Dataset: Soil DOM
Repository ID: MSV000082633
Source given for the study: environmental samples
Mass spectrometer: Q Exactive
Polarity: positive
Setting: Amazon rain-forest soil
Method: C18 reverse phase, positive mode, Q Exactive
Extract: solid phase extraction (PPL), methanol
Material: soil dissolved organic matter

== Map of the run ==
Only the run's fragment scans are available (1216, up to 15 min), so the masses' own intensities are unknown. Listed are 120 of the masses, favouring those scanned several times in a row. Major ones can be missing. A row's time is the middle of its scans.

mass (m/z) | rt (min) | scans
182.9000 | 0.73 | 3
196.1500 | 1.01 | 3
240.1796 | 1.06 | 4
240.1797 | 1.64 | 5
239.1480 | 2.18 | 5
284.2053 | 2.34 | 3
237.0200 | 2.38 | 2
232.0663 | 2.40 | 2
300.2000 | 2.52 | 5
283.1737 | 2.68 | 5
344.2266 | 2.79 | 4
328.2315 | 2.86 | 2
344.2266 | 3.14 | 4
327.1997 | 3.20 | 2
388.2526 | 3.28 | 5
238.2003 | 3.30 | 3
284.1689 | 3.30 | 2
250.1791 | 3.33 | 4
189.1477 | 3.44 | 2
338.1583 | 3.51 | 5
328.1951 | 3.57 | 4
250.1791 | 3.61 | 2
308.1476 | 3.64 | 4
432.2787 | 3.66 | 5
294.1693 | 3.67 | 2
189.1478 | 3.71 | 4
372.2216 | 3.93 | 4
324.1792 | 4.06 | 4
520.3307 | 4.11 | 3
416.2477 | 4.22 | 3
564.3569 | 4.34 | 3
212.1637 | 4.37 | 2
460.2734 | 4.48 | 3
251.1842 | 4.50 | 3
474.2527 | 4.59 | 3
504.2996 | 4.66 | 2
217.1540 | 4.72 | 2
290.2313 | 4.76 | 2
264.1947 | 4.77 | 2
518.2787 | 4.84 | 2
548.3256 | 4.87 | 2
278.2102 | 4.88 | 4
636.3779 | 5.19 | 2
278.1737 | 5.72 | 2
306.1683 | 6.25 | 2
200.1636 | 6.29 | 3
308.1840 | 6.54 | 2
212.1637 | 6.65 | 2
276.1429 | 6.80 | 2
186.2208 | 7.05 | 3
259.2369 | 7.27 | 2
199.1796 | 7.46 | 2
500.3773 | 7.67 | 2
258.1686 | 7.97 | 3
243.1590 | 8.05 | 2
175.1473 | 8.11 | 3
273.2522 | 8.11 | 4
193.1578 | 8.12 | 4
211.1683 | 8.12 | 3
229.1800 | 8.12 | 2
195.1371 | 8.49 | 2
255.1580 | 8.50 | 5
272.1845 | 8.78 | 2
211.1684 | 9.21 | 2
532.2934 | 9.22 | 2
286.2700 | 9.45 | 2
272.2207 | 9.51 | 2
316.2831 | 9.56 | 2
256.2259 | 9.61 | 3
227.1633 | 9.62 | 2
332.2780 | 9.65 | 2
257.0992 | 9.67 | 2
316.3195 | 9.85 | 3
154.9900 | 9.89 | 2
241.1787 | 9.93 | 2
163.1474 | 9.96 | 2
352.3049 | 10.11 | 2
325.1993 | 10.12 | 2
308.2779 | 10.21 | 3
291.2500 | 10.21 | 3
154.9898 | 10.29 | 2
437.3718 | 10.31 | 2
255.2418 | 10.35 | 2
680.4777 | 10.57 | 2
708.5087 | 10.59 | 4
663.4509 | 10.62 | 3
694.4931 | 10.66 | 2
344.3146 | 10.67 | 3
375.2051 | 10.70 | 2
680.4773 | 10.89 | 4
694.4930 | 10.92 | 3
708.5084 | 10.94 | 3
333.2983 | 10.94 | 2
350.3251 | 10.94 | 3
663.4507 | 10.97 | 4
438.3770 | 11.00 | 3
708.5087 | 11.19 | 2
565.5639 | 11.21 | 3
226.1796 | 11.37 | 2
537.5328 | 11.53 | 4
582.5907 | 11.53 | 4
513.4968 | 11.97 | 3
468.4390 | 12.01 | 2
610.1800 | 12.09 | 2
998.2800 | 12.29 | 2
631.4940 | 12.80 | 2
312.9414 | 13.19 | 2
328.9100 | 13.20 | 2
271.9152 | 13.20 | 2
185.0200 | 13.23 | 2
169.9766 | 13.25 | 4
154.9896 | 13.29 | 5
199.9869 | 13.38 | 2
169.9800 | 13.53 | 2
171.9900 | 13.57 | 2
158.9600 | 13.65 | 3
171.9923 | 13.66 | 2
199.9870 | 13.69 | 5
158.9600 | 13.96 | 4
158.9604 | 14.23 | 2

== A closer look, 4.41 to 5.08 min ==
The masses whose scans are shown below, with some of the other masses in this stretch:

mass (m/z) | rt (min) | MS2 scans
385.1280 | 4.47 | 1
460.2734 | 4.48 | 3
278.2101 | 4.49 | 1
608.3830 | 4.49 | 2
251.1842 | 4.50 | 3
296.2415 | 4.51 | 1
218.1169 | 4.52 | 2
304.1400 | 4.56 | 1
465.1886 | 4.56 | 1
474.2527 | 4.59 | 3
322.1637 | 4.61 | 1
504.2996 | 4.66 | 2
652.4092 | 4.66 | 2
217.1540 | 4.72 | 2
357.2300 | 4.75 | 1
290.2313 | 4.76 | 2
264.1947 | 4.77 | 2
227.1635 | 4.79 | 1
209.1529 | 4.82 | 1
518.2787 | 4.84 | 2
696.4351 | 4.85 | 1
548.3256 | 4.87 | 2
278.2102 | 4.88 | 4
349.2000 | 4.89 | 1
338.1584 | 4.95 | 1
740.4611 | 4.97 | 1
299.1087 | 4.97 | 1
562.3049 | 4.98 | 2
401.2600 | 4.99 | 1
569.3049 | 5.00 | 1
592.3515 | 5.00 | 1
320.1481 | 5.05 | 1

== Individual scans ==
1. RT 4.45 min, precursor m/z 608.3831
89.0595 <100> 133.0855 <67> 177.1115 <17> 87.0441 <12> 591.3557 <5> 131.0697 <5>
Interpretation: Tentative: HO-PEG13-OH (C26H54O14, [M+NH4]+), OCCOCCOCCOCCOCCOCCOCCOCCOCCOCCOCCOCCOCCO, or a close isomer.
Annotated peaks:
  87.0441 = C4H7O2+
  89.0595 = C4H9O2+
  133.0855 = C6H13O3+
  177.1115 = C8H17O4+
  591.3557 = C26H55O14+

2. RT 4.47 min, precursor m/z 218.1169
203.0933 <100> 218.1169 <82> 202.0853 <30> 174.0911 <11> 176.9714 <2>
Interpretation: The ion is C13H16NO2+.
Annotated peaks:
  174.0911 = C11H12NO+
  202.0853 = C12H12NO2+
  203.0933 = C12H13NO2+•
  218.1169 = precursor
Possible structures (probability):
  6,7-dimethoxy-1,2-dimethylisoquinolin-2-ium, COc1cc2cc[n+](C)c(C)c2cc1OC as [M]+: 0.09
  6,7-dimethoxy-1,3-dimethylisoquinoline, COc1cc2cc(C)nc(C)c2cc1OC as [M+H]+: 0.07
  other: 0.84

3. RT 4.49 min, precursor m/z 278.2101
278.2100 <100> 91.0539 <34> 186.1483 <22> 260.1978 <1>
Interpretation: Likely formula C17H27NO2 ([M+H]+, ion C17H28NO2+).
Annotated peaks:
  91.0539 = C7H7+
  186.1483 = C10H20NO2+
  278.2100 = precursor
Possible structures for C17H27NO2 [M+H]+ (probability):
  1-(3,5-dimethylpiperidin-1-yl)-3-phenylmethoxypropan-2-ol, CC1CC(C)CN(CC(O)COCc2ccccc2)C1: 0.28
  other: 0.72

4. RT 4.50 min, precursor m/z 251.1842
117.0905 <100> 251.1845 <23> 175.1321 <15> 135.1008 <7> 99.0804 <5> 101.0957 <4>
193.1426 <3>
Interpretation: The ion is C12H27O5+.
Annotated peaks:
  99.0804 = C6H11O+
  117.0905 = C6H13O2+
  135.1008 = C6H15O3+
  175.1321 = C9H19O3+
  251.1845 = precursor

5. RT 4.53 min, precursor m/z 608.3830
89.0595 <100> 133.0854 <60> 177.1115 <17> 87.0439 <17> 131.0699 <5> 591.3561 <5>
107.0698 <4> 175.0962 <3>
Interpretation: Formula C26H54O14, ion [M+NH4]+. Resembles HO-PEG13-OH (OCCOCCOCCOCCOCCOCCOCCOCCOCCOCCOCCOCCOCCO) but not peak for peak; possibly an isomer.
Annotated peaks:
  87.0439 = C4H7O2+
  89.0595 = C4H9O2+
  133.0854 = C6H13O3+
  177.1115 = C8H17O4+

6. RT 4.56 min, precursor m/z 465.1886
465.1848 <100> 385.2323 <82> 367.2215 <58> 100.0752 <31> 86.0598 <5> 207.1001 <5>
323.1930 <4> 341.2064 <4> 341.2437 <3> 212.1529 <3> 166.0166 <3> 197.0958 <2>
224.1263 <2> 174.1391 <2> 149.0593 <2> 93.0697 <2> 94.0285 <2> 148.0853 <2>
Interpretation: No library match. Ranked ion formulas (unconfirmed): C19H33N2O9S+ 0.13. Losses from the precursor: SO3 to 385.2323. Small ions: 100.0752 C5H10NO+, 86.0598 C4H8NO+.

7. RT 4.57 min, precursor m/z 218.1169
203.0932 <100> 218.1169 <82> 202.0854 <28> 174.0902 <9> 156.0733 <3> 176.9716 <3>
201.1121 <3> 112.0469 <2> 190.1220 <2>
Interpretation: The ion is C13H16NO2+.
Annotated peaks:
  174.0902 = C11H12NO+
  202.0854 = C12H12NO2+
  203.0932 = C12H13NO2+•
  218.1169 = precursor
Possible structures (probability):
  6,7-dimethoxy-1,2-dimethylisoquinolin-2-ium, COc1cc2cc[n+](C)c(C)c2cc1OC as [M]+: 0.09
  6,7-dimethoxy-1,3-dimethylisoquinoline, COc1cc2cc(C)nc(C)c2cc1OC as [M+H]+: 0.07
  other: 0.84

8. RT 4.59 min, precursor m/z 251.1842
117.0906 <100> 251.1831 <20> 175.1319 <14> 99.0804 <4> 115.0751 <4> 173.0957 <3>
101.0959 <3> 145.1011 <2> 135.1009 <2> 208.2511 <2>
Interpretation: Likely formula C12H26O5 ([M+H]+, ion C12H27O5+).
Annotated peaks:
  99.0804 = C6H11O+
  117.0906 = C6H13O2+
  175.1319 = C9H19O3+
  251.1831 = precursor
Possible structures for C12H26O5 [M+H]+ (probability):
  CC(O)COCC(C)OC(C)COCC(C)O: 0.29
  Tetrapropylene glycol, CC(O)COC(C)COC(C)COC(C)CO: 0.18
  CC(O)COC(C)COCC(C)OCC(C)O: 0.17
  1-[2-[2-(2-hydroxypropoxy)propoxy]propoxy]propan-2-ol, CC(O)COCC(C)OCC(C)OCC(C)O: 0.09
  3-[3-[3-(3-hydroxypropoxy)propoxy]propoxy]propan-1-ol, OCCCOCCCOCCCOCCCO: 0.09
  other: 0.18

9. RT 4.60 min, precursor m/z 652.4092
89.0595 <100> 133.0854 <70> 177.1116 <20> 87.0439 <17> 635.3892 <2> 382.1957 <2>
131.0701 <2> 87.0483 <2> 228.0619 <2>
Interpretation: [M+NH4]+ of C28H58O15. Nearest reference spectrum HO-PEG14-OH, OCCOCCOCCOCCOCCOCCOCCOCCOCCOCCOCCOCCOCCOCCO; the fit is partial, so an isomer is as likely.
Annotated peaks:
  87.0439 = C4H7O2+
  89.0595 = C4H9O2+
  131.0701 = C6H11O3+
  133.0854 = C6H13O3+
  177.1116 = C8H17O4+

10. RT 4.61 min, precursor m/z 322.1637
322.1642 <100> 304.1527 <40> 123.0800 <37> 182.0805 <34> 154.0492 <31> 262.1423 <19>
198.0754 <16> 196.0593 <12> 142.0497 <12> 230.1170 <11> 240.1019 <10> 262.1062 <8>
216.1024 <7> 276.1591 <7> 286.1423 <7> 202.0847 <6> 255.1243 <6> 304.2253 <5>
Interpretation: Likely formula C17H23NO5 ([M+H]+, ion C17H24NO5+).
Annotated peaks:
  123.0800 = C8H11O+
  142.0497 = C6H8NO3+
  154.0492 = C7H8NO3+
  182.0805 = C9H12NO3+
  196.0593 = C9H10NO4+
  198.0754 = C9H12NO4+
  202.0847 = C12H12NO2+
  230.1170 = C14H16NO2+
  255.1243 = C16H17NO2+•
  262.1062 = C14H16NO4+
  262.1423 = C15H20NO3+
  276.1591 = C16H22NO3+
  286.1423 = C17H20NO3+
  304.1527 = C17H22NO4+
  322.1642 = precursor

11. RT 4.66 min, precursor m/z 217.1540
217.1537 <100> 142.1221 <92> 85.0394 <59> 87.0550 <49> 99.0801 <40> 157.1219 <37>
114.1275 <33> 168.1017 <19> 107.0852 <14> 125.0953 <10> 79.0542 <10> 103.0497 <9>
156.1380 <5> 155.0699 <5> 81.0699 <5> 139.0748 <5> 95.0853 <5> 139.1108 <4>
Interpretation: Tentative composition C10H21N2O3+.
Annotated peaks:
  79.0542 = C6H7+
  81.0699 = C6H9+
  85.0394 = C3H5N2O+
  87.0550 = C3H7N2O+
  95.0853 = C7H11+
  99.0801 = C6H11O+
  103.0497 = C3H7N2O2+
  107.0852 = C8H11+
  114.1275 = C7H16N+
  125.0953 = C8H13O+
  139.0748 = C8H11O2+
  139.1108 = C9H15O+
  142.1221 = C8H16NO+
  156.1380 = C9H18NO+
  157.1219 = C9H17O2+
  168.1017 = C9H14NO2+
  217.1537 = precursor

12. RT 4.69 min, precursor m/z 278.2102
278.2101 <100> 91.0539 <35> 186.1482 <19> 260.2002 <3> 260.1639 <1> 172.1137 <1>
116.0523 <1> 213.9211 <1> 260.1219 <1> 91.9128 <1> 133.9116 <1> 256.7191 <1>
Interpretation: Likely formula C17H28NO2 ([M]+, ion C17H28NO2+).
Annotated peaks:
  91.0539 = C7H7+
  186.1482 = C10H20NO2+
  260.2002 = C17H26NO+
  278.2101 = precursor
Possible structures (probability):
  C[N+](C)(CCCCCCCC(=O)O)Cc1ccccc1 as [M]+ (in silico): 0.18
  10-(benzylamino)decanoic acid, O=C(O)CCCCCCCCCNCc1ccccc1 as [M+H]+: 0.04
  other: 0.78

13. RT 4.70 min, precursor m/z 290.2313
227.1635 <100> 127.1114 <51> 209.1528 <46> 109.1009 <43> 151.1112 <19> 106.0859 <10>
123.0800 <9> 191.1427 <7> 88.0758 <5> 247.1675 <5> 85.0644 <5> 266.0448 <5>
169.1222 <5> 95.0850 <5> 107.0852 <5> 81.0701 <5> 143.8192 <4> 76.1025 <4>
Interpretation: Tentative composition C15H32NO4+.
Annotated peaks:
  81.0701 = C6H9+
  85.0644 = C5H9O+
  95.0850 = C7H11+
  107.0852 = C8H11+
  109.1009 = C8H13+
  123.0800 = C8H11O+
  127.1114 = C8H15O+
  151.1112 = C10H15O+
  191.1427 = C13H19O+
  209.1528 = C13H21O2+
  227.1635 = C13H23O3+

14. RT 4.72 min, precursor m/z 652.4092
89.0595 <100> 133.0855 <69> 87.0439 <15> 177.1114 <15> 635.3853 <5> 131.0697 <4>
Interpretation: Level 3: C28H58O15 | [M+NH4]+ | HO-PEG14-OH or isomer | O(CCOCCOCCO)CCOCCOCCOCCOCCOCCOCCOCCOCCOCCOCCO.
Annotated peaks:
  87.0439 = C4H7O2+
  89.0595 = C4H9O2+
  131.0697 = C6H11O3+
  133.0855 = C6H13O3+
  177.1114 = C8H17O4+

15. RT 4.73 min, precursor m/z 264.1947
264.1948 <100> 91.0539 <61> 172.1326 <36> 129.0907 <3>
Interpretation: Likely formula C16H26NO2 ([M]+, ion C16H26NO2+).
Annotated peaks:
  91.0539 = C7H7+
  129.0907 = C7H13O2+
  172.1326 = C9H18NO2+
  264.1948 = precursor
Possible structures (probability):
  COC(=O)CCCCC[N+](C)(C)Cc1ccccc1 as [M]+ (in silico): 0.21
  methyl 6-[benzyl(ethyl)amino]hexanoate, CCN(CCCCCC(=O)OC)Cc1ccccc1 as [M+H]+: 0.09
  other: 0.70

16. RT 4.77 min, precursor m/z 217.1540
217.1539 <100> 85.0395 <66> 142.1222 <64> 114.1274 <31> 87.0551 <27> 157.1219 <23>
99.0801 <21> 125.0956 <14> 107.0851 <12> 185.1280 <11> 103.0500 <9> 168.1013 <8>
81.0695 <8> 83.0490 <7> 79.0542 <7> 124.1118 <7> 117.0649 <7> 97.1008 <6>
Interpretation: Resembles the [M+NH4]+ spectrum of prima-1 (O=C1C2CCN(CC2)C1(CO)CO, m/z 203.1390); the precursor differs by +CH2. 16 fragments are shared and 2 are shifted. So [M+NH4]+ of C10H17NO3. Treat the relationship as a lead only.
Annotated peaks:
  79.0542 = C6H7+
  81.0695 = C6H9+
  83.0490 = C5H7O+
  85.0395 = C3H5N2O+
  87.0551 = C3H7N2O+
  97.1008 = C7H13+
  99.0801 = C6H11O+
  103.0500 = C3H7N2O2+
  107.0851 = C8H11+
  114.1274 = C7H16N+
  124.1118 = C8H14N+
  125.0956 = C8H13O+
  142.1222 = C8H16NO+
  157.1219 = C9H17O2+
  168.1013 = C9H14NO2+
  185.1280 = C9H17N2O2+
  217.1539 = precursor

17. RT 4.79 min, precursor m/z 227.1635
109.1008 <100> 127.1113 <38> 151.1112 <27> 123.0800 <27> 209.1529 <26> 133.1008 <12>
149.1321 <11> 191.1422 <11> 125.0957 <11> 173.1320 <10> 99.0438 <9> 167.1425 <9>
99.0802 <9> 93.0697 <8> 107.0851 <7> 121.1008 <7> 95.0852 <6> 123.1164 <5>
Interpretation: The ion is C13H23O3+.
Annotated peaks:
  93.0697 = C7H9+
  95.0852 = C7H11+
  99.0438 = C5H7O2+
  99.0802 = C6H11O+
  107.0851 = C8H11+
  109.1008 = C8H13+
  121.1008 = C9H13+
  123.0800 = C8H11O+
  123.1164 = C9H15+
  125.0957 = C8H13O+
  127.1113 = C8H15O+
  133.1008 = C10H13+
  149.1321 = C11H17+
  151.1112 = C10H15O+
  167.1425 = C11H19O+
  173.1320 = C13H17+
  191.1422 = C13H19O+
  209.1529 = C13H21O2+

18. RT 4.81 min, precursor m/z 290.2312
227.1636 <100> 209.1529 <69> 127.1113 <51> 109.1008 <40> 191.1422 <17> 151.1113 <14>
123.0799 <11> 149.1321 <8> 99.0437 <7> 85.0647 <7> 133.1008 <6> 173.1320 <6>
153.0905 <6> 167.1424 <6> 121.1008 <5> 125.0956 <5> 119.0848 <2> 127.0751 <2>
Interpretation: Tentative composition C15H32NO4+.
Annotated peaks:
  85.0647 = C5H9O+
  99.0437 = C5H7O2+
  109.1008 = C8H13+
  121.1008 = C9H13+
  123.0799 = C8H11O+
  125.0956 = C8H13O+
  127.1113 = C8H15O+
  133.1008 = C10H13+
  149.1321 = C11H17+
  151.1113 = C10H15O+
  153.0905 = C9H13O2+
  173.1320 = C13H17+
  191.1422 = C13H19O+
  209.1529 = C13H21O2+
  227.1636 = C13H23O3+

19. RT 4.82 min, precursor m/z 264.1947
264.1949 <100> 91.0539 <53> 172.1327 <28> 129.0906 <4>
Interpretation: Likely formula C16H26NO2 ([M]+, ion C16H26NO2+).
Annotated peaks:
  91.0539 = C7H7+
  129.0906 = C7H13O2+
  172.1327 = C9H18NO2+
  264.1949 = precursor
Possible structures (probability):
  COC(=O)CCCCC[N+](C)(C)Cc1ccccc1 as [M]+ (in silico): 0.21
  methyl 6-[benzyl(ethyl)amino]hexanoate, CCN(CCCCCC(=O)OC)Cc1ccccc1 as [M+H]+: 0.09
  other: 0.70

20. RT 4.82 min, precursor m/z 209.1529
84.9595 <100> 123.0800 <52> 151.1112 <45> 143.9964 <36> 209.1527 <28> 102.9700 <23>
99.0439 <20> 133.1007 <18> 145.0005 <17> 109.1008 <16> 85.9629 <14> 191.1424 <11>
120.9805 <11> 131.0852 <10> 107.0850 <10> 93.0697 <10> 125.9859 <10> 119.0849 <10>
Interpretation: The ion is C13H21O2+. This ion alone may not settle the call.

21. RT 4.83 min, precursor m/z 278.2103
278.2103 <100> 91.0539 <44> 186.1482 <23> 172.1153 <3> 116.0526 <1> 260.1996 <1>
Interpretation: Likely formula C17H28NO2 ([M]+, ion C17H28NO2+).
Annotated peaks:
  91.0539 = C7H7+
  186.1482 = C10H20NO2+
  278.2103 = precursor
Possible structures (probability):
  C[N+](C)(CCCCCCCC(=O)O)Cc1ccccc1 as [M]+ (in silico): 0.18
  10-(benzylamino)decanoic acid, O=C(O)CCCCCCCCCNCc1ccccc1 as [M+H]+: 0.04
  other: 0.78

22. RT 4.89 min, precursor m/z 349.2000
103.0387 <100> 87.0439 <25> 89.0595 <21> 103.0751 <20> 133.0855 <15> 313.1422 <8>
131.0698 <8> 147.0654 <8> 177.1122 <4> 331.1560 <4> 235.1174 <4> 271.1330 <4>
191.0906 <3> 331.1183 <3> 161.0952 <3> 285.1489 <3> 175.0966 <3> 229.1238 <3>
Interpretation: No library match. Formula: undetermined. Small ions: 133.0855 C6H13O3+, 131.0698 C6H11O3+, 103.0751 C5H11O2+, 103.0387 C4H7O3+, 89.0595 C4H9O2+, 87.0439 C4H7O2+. Often a marker: 89.0595 (polyethylene glycol unit); isomers are possible.

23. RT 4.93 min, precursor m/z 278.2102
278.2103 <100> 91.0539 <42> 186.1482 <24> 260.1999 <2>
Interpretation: Likely formula C17H28NO2 ([M]+, ion C17H28NO2+).
Annotated peaks:
  91.0539 = C7H7+
  186.1482 = C10H20NO2+
  260.1999 = C17H26NO+
  278.2103 = precursor
Possible structures (probability):
  C[N+](C)(CCCCCCCC(=O)O)Cc1ccccc1 as [M]+ (in silico): 0.18
  10-(benzylamino)decanoic acid, O=C(O)CCCCCCCCCNCc1ccccc1 as [M+H]+: 0.04
  other: 0.78

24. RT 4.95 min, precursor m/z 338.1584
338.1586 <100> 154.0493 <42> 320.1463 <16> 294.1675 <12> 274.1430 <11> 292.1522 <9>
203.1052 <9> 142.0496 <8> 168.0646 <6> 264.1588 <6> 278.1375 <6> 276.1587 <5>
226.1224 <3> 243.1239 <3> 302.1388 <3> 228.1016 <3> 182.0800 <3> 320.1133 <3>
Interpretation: Likely formula C17H23NO6 ([M+H]+, ion C17H24NO6+).
Annotated peaks:
  142.0496 = C6H8NO3+
  154.0493 = C7H8NO3+
  168.0646 = C8H10NO3+
  182.0800 = C9H12NO3+
  203.1052 = C13H15O2+
  226.1224 = C15H16NO+
  228.1016 = C14H14NO2+
  264.1588 = C15H22NO3+
  274.1430 = C16H20NO3+
  276.1587 = C16H22NO3+
  278.1375 = C15H20NO4+
  292.1522 = C16H22NO4+
  338.1586 = precursor

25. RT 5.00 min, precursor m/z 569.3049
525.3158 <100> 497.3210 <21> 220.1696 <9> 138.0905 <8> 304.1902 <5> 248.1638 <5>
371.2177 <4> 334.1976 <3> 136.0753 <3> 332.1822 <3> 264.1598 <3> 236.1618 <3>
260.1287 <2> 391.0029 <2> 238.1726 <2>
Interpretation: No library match. Formula: undetermined. Losses from the precursor: CO2 to 525.3158. Small ions: 138.0905 C8H12NO+.

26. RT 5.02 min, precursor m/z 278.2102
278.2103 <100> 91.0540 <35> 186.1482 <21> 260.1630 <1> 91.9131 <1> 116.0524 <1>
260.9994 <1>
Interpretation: Likely formula C17H28NO2 ([M]+, ion C17H28NO2+).
Annotated peaks:
  91.0540 = C7H7+
  186.1482 = C10H20NO2+
  278.2103 = precursor
Possible structures (probability):
  C[N+](C)(CCCCCCCC(=O)O)Cc1ccccc1 as [M]+ (in silico): 0.18
  10-(benzylamino)decanoic acid, O=C(O)CCCCCCCCCNCc1ccccc1 as [M+H]+: 0.04
  other: 0.78

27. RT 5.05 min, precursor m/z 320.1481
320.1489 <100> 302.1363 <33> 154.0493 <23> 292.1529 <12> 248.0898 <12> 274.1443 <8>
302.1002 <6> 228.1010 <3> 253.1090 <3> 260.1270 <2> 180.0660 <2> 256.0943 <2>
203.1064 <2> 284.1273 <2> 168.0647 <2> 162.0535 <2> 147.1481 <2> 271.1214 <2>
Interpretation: Likely formula C17H21NO5 ([M+H]+, ion C17H22NO5+).

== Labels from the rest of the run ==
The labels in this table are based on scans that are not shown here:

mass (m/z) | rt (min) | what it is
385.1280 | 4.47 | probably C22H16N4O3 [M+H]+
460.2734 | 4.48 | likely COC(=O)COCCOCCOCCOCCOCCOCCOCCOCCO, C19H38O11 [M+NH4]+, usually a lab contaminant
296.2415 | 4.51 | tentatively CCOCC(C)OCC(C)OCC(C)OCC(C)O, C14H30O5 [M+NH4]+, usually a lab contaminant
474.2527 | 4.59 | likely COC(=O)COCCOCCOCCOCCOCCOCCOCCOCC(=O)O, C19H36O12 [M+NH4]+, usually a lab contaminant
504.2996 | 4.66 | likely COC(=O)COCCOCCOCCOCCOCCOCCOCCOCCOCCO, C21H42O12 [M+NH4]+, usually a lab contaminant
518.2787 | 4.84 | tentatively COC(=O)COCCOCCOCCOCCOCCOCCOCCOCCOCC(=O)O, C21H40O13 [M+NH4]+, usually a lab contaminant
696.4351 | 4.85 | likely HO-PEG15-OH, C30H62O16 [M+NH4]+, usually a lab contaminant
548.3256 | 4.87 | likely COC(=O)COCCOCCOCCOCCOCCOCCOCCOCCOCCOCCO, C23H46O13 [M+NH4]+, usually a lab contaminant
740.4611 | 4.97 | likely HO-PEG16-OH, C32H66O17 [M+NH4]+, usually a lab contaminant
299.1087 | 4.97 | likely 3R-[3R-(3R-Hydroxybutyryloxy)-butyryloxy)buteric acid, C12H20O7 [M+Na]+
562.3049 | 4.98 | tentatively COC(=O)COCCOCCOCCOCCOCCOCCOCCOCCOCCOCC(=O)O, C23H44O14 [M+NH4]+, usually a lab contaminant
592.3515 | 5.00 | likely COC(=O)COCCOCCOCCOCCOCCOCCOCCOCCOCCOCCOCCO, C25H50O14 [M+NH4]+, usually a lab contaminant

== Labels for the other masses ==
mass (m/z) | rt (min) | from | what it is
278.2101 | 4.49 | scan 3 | probably C17H27NO2 [M+H]+
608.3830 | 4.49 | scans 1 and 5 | tentatively HO-PEG13-OH or an isomer, C26H54O14 [M+NH4]+, usually a lab contaminant
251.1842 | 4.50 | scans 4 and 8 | probably C12H26O5 [M+H]+
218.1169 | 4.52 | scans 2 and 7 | C13H16NO2+
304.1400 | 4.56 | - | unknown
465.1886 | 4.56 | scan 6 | unknown
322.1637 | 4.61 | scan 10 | probably C17H23NO5 [M+H]+
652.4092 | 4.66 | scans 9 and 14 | tentatively HO-PEG14-OH or an isomer, C28H58O15 [M+NH4]+, usually a lab contaminant
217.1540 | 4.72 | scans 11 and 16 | probably C10H17NO3 [M+NH4]+
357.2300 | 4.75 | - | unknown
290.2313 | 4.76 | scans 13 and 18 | tentatively C15H32NO4+
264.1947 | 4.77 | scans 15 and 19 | probably C16H26NO2 [M]+
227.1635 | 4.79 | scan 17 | C13H23O3+
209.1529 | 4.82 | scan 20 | probably C13H21O2+
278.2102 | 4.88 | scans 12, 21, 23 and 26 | probably C17H28NO2 [M]+
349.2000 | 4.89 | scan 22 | unknown
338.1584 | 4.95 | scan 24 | probably C17H23NO6 [M+H]+
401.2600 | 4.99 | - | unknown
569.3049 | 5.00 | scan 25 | unknown
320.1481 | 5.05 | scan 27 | probably C17H21NO5 [M+H]+